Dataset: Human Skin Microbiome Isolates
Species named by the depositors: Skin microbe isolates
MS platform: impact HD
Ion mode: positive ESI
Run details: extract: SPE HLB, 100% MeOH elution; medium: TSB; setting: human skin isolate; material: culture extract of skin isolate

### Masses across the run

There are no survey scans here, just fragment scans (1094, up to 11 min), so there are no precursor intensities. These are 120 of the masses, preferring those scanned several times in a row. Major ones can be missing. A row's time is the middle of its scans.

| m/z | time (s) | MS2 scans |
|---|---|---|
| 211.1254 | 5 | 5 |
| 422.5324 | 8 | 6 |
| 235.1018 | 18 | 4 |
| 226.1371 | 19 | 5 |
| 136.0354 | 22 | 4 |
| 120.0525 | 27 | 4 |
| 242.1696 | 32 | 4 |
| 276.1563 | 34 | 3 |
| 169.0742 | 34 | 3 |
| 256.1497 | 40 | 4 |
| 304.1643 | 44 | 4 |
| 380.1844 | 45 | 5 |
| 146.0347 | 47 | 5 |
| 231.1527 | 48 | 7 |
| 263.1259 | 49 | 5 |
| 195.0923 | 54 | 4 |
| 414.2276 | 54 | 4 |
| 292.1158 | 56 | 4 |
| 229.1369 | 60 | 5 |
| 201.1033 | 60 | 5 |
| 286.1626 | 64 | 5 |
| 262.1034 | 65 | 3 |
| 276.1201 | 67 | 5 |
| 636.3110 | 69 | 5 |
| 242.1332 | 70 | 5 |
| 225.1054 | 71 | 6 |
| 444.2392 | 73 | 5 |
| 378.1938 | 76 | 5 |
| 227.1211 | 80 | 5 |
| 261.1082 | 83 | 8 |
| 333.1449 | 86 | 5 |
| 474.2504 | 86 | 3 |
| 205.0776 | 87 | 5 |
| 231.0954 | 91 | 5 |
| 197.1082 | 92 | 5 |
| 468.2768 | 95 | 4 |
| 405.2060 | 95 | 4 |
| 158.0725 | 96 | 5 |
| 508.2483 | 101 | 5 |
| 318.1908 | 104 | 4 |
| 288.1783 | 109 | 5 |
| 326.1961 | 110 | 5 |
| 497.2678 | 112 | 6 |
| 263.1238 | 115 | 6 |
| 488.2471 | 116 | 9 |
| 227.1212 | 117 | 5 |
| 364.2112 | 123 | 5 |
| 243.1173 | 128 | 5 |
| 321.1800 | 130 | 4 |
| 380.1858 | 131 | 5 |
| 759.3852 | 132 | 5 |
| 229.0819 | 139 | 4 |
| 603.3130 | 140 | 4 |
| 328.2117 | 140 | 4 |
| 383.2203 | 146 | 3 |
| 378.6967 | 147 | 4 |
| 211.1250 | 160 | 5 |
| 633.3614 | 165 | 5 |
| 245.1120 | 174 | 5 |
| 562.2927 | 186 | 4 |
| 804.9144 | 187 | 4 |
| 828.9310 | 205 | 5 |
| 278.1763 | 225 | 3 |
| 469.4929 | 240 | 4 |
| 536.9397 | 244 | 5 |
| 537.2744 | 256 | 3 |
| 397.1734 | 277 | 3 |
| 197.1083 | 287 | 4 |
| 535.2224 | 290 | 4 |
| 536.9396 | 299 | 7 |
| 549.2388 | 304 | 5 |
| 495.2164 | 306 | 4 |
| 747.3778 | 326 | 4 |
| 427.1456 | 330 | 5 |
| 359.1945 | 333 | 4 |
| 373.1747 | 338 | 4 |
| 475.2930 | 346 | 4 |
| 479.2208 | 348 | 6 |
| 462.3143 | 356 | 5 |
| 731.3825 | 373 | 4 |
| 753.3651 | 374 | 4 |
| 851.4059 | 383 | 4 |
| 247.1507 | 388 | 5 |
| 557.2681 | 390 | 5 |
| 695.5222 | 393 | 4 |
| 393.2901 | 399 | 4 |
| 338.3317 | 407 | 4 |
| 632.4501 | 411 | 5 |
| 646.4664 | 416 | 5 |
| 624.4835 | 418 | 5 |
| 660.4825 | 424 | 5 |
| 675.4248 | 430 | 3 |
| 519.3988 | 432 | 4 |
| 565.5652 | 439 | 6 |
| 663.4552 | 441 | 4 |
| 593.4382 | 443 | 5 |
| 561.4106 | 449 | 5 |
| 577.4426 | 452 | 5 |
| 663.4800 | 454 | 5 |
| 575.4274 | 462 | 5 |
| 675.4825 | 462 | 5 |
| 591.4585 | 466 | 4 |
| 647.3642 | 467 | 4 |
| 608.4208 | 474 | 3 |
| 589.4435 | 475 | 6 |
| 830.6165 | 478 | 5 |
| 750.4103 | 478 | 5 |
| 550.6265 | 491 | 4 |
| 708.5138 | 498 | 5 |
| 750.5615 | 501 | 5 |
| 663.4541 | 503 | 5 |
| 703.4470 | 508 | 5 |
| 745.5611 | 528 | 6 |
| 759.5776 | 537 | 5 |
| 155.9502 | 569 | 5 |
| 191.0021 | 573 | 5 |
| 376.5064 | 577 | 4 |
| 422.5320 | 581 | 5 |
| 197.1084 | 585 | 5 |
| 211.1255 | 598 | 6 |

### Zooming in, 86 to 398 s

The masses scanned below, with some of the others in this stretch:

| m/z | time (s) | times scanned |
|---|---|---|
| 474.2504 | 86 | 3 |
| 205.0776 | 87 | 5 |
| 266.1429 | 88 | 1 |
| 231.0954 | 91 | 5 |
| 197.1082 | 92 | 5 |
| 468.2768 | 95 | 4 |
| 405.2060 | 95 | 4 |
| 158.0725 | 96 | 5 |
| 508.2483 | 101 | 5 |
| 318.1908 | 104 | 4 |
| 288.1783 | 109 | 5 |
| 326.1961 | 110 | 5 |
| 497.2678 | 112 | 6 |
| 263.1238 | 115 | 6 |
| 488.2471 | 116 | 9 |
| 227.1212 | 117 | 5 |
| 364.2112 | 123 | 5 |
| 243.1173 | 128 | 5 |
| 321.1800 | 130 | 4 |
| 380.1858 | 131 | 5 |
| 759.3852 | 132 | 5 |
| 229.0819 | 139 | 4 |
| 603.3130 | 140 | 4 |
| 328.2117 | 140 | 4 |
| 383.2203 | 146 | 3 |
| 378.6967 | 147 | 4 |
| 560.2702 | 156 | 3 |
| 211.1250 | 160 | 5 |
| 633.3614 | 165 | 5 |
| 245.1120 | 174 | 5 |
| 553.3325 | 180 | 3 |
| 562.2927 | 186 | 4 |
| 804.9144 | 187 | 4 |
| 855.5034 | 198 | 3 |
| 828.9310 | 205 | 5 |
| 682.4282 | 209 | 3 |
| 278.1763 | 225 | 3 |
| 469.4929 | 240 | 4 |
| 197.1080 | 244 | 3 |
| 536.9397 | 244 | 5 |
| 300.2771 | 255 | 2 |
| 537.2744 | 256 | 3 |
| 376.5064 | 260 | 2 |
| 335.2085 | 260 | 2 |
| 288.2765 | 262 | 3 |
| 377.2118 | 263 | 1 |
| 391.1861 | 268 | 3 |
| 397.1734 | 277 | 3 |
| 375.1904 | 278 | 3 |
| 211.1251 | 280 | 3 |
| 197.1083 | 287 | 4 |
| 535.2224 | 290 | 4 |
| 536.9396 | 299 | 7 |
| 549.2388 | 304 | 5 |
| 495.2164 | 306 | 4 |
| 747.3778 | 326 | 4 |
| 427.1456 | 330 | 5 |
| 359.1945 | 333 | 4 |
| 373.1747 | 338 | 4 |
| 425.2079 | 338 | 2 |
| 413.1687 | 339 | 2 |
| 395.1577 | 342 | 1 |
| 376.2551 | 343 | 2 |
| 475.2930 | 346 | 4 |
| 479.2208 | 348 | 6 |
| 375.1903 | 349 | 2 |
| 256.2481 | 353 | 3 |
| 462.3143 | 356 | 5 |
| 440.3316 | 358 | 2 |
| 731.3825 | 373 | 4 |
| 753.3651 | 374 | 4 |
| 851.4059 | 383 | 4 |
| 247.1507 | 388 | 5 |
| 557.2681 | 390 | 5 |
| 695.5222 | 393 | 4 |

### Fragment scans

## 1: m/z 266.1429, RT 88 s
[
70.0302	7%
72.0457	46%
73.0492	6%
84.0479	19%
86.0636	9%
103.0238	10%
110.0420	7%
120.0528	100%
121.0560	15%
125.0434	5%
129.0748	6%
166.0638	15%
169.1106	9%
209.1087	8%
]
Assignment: Likely magnesium adduct ion: MgC13H24NOS+. Estimated probability 0.54.

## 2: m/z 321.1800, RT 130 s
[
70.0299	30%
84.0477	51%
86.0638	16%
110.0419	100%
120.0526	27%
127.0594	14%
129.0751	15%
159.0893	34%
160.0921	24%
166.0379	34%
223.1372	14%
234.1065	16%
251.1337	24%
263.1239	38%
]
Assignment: No confident formula. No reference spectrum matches.

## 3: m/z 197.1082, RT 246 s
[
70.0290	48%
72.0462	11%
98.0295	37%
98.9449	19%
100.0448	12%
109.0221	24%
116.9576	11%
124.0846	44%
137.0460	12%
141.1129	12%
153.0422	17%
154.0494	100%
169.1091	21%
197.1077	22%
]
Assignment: No confident formula. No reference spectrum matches.

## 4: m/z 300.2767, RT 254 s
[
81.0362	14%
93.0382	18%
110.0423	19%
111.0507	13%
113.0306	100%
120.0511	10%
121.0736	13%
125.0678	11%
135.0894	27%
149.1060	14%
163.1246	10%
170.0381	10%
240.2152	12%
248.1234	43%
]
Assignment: No confident formula. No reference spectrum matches.

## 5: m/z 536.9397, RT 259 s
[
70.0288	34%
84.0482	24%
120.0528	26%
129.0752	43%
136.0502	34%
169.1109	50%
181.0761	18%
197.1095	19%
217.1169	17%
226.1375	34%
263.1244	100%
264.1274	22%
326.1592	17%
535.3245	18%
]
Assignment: Small ions: 136.0502 C6H6N3O+, 70.0288 C3H4NO+. No confident formula. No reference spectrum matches.

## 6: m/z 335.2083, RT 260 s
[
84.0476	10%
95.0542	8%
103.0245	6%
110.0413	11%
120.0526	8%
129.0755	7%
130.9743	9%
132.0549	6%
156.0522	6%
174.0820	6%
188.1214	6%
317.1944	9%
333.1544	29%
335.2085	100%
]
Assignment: No confident formula. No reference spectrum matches.

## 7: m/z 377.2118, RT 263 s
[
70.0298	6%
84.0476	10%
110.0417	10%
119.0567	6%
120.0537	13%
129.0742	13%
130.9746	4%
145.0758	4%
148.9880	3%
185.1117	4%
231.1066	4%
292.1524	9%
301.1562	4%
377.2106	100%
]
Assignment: Small ions: 145.0758 C9H9N2+. No confident formula. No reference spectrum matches.

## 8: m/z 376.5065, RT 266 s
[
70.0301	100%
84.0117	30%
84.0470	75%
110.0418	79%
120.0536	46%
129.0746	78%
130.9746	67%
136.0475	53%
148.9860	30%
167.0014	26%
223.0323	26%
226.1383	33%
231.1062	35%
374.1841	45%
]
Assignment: Likely inorganic or metal-containing ion. This scan alone may not settle the call. Estimated probability 0.75.

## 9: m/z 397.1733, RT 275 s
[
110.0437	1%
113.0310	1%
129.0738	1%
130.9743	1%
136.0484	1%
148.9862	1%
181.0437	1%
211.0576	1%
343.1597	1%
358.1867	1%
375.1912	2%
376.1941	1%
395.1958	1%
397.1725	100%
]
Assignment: Tentative composition C20H26N2NaO5+. This scan alone may not settle the call.

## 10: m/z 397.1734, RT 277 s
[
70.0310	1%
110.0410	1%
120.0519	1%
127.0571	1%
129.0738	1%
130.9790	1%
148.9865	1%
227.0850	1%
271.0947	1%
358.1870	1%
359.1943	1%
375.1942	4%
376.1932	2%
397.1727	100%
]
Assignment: Tentative composition C20H26N2NaO5+. This scan alone may not settle the call.

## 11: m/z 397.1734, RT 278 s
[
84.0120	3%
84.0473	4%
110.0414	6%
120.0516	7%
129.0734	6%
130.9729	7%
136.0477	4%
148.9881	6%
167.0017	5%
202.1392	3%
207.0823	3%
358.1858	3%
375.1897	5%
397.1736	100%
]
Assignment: Tentative composition C20H26N2NaO5+. This scan alone may not settle the call.

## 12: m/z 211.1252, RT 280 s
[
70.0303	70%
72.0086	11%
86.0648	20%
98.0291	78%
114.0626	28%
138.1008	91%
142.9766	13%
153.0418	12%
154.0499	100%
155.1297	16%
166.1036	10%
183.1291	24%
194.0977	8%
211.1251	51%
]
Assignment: Precursor loses CO to 183.1291. No confident formula. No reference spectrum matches.

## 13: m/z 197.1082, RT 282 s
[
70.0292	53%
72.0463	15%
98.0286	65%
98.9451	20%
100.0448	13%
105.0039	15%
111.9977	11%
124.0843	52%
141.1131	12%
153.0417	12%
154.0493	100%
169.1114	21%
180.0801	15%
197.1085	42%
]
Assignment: Precursor loses NH3 to 180.0801. No confident formula. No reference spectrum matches.

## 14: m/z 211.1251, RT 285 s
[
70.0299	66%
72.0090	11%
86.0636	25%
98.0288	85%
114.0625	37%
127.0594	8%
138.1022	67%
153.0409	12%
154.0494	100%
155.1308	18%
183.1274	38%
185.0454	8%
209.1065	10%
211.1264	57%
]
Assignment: No confident formula. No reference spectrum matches.

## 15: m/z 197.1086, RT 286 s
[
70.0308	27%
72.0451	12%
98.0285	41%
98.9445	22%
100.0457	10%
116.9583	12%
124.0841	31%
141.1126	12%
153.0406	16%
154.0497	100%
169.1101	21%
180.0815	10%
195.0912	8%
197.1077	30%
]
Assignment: Precursor loses NH3 to 180.0815. No confident formula. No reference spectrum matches.

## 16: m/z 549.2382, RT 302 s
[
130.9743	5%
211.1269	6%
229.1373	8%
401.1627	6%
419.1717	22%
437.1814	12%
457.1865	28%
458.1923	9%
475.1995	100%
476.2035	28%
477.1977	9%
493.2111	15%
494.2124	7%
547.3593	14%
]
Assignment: Best formula C27H29FN8O4 as [M+H]+; not identified further.
Annotated peaks: 437.1814 = C21H23N7O4+• | 477.1977 = C23H25N8O4+ loss of C4H5F

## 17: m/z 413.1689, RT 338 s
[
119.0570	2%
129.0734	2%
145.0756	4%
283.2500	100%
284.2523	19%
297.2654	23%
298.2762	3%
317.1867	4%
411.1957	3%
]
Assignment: Tentative composition C20H26N2NaO6+. This ion alone may not settle the call. Much of the strong signal is not assigned to this ion.

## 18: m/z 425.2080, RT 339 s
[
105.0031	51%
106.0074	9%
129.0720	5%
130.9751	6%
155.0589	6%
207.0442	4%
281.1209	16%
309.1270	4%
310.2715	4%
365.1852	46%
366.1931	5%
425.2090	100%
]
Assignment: Tentative composition C24H29N2O5+.

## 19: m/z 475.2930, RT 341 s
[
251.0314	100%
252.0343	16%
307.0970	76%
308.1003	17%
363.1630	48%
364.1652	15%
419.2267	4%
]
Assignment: Tentative composition C26H35N8O+. This ion alone may not settle the call. Much of the strong signal is not assigned to this ion.

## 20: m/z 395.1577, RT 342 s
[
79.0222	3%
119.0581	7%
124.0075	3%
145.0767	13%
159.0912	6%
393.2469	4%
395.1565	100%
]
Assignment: Tentative composition C20H24N2NaO5+. This scan alone may not settle the call. Estimated probability 0.83.
Annotated peaks: 119.0581 = C5H8N2Na+ | 145.0767 = C9H9N2+ | 159.0912 = C10H11N2+ | 395.1565 = C20H24N2NaO5+ precursor

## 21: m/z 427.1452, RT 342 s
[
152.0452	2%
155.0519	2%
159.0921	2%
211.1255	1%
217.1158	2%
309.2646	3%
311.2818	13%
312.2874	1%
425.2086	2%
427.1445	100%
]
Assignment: Small ions: 159.0921 C10H11N2+, 152.0452 C6H6N3O2+. No confident formula. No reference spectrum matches.

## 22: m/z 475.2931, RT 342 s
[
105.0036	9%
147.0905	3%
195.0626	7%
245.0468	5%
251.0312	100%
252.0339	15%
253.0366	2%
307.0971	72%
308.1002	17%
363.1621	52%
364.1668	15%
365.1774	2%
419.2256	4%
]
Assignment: Tentative composition C26H35N8O+. This ion alone may not settle the call. Much of the strong signal is not assigned to this ion.

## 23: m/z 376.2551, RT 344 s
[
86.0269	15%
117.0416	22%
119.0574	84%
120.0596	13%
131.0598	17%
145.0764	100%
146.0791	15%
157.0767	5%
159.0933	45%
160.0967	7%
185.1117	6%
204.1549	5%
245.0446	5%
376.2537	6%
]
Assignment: Small ions: 145.0764 C9H9N2+, 131.0598 C8H7N2+. No confident formula. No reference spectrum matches.

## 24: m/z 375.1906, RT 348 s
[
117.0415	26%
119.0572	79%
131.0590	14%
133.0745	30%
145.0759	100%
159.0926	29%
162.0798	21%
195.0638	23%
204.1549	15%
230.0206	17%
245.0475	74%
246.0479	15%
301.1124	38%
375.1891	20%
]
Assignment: Small ions: 145.0759 C9H9N2+. No confident formula. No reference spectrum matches.

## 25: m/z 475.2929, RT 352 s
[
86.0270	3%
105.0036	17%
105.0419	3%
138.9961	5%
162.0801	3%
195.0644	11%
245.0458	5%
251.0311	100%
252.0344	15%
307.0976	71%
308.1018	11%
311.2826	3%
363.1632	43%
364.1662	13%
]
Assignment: Tentative composition C26H35N8O+. This ion alone may not settle the call. Much of the strong signal is not assigned to this ion.

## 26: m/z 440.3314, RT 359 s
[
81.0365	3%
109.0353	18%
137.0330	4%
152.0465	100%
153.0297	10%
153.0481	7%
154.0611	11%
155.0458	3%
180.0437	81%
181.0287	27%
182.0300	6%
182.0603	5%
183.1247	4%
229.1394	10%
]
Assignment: Small ions: 154.0611 C6H8N3O2+, 153.0297 C6H5N2O3+. No confident formula. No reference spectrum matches.

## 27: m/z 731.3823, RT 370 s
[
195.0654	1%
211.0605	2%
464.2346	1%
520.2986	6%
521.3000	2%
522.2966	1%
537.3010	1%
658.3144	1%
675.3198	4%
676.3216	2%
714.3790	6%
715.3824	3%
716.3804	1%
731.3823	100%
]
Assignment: Precursor loses C4H8 to 675.3198. Ranked ion formulas (unconfirmed): C31H59N2O17+ 0.10. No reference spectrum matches.

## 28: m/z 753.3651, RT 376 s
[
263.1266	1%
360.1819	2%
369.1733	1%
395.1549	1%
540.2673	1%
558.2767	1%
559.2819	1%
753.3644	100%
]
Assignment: No confident formula. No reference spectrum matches.

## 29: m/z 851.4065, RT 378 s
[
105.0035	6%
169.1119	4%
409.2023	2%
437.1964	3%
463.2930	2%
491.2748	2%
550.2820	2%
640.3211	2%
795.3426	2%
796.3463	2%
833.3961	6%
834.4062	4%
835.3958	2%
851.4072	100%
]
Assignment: Precursor loses H2O to 833.3961, C4H8 to 795.3426. No confident formula. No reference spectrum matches.

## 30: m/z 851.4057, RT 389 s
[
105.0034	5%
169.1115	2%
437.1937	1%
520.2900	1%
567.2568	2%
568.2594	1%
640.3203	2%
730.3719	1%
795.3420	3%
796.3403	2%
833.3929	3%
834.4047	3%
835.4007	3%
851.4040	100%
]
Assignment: Precursor loses H2O to 833.3929, C4H8 to 795.3420. No confident formula. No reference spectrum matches.

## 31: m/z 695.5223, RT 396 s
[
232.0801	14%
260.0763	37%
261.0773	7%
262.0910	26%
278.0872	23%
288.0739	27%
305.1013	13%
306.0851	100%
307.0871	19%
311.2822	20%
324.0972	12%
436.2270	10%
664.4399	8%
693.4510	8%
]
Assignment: Tentative composition C37H76O9P+. This scan alone may not settle the call.

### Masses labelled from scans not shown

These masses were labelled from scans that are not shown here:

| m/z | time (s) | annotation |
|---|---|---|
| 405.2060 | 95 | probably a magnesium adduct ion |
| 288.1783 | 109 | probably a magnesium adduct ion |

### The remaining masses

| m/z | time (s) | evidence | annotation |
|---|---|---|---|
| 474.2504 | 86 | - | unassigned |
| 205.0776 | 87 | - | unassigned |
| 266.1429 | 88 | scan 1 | probably a magnesium adduct ion |
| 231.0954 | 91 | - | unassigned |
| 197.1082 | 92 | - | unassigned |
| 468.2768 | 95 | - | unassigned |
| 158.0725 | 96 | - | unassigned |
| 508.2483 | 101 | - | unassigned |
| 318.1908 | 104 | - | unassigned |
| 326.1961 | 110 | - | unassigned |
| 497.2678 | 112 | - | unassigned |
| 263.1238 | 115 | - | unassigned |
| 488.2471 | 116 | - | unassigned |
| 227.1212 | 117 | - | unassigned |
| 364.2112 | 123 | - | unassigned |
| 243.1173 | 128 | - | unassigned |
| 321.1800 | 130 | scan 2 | unassigned |
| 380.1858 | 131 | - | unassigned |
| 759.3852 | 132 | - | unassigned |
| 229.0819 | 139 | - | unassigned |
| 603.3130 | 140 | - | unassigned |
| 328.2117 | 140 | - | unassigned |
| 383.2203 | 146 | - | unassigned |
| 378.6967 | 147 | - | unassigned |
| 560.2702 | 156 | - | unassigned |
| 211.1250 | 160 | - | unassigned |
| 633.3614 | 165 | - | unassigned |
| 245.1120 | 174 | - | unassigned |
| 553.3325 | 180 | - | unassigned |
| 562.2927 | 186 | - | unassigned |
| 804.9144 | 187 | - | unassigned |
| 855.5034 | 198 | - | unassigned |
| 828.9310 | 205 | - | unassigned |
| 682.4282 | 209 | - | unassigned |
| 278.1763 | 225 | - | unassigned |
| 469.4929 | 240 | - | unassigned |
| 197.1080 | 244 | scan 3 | unassigned |
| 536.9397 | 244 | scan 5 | unassigned |
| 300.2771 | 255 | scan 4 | unassigned |
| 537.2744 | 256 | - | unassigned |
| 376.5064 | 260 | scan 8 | probably an inorganic or metal-containing ion |
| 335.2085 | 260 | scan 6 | unassigned |
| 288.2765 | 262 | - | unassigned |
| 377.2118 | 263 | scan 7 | unassigned |
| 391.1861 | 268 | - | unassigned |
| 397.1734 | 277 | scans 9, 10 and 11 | tentatively C20H26N2NaO5+ |
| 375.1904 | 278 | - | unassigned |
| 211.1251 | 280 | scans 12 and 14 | unassigned |
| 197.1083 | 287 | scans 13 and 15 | unassigned |
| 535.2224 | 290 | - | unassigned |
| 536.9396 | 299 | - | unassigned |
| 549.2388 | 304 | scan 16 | probably C27H29FN8O4 [M+H]+ |
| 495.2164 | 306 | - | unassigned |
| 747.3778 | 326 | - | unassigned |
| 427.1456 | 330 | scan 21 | unassigned |
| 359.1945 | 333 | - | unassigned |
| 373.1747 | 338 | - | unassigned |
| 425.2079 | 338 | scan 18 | tentatively C24H29N2O5+ |
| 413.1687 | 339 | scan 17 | tentatively C20H26N2NaO6+ (the spectrum may be mixed) |
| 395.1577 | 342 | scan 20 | tentatively C20H24N2NaO5+ |
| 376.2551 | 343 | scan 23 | unassigned |
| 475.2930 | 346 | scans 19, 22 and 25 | tentatively C26H35N8O+ (the spectrum may be mixed) |
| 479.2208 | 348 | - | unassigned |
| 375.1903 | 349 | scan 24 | unassigned |
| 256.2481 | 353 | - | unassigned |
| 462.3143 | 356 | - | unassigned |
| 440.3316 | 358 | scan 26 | unassigned |
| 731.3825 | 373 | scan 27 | unassigned |
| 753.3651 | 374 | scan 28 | unassigned |
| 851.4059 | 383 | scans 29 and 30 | unassigned |
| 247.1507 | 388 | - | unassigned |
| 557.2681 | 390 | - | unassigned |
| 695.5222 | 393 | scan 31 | tentatively C37H76O9P+ |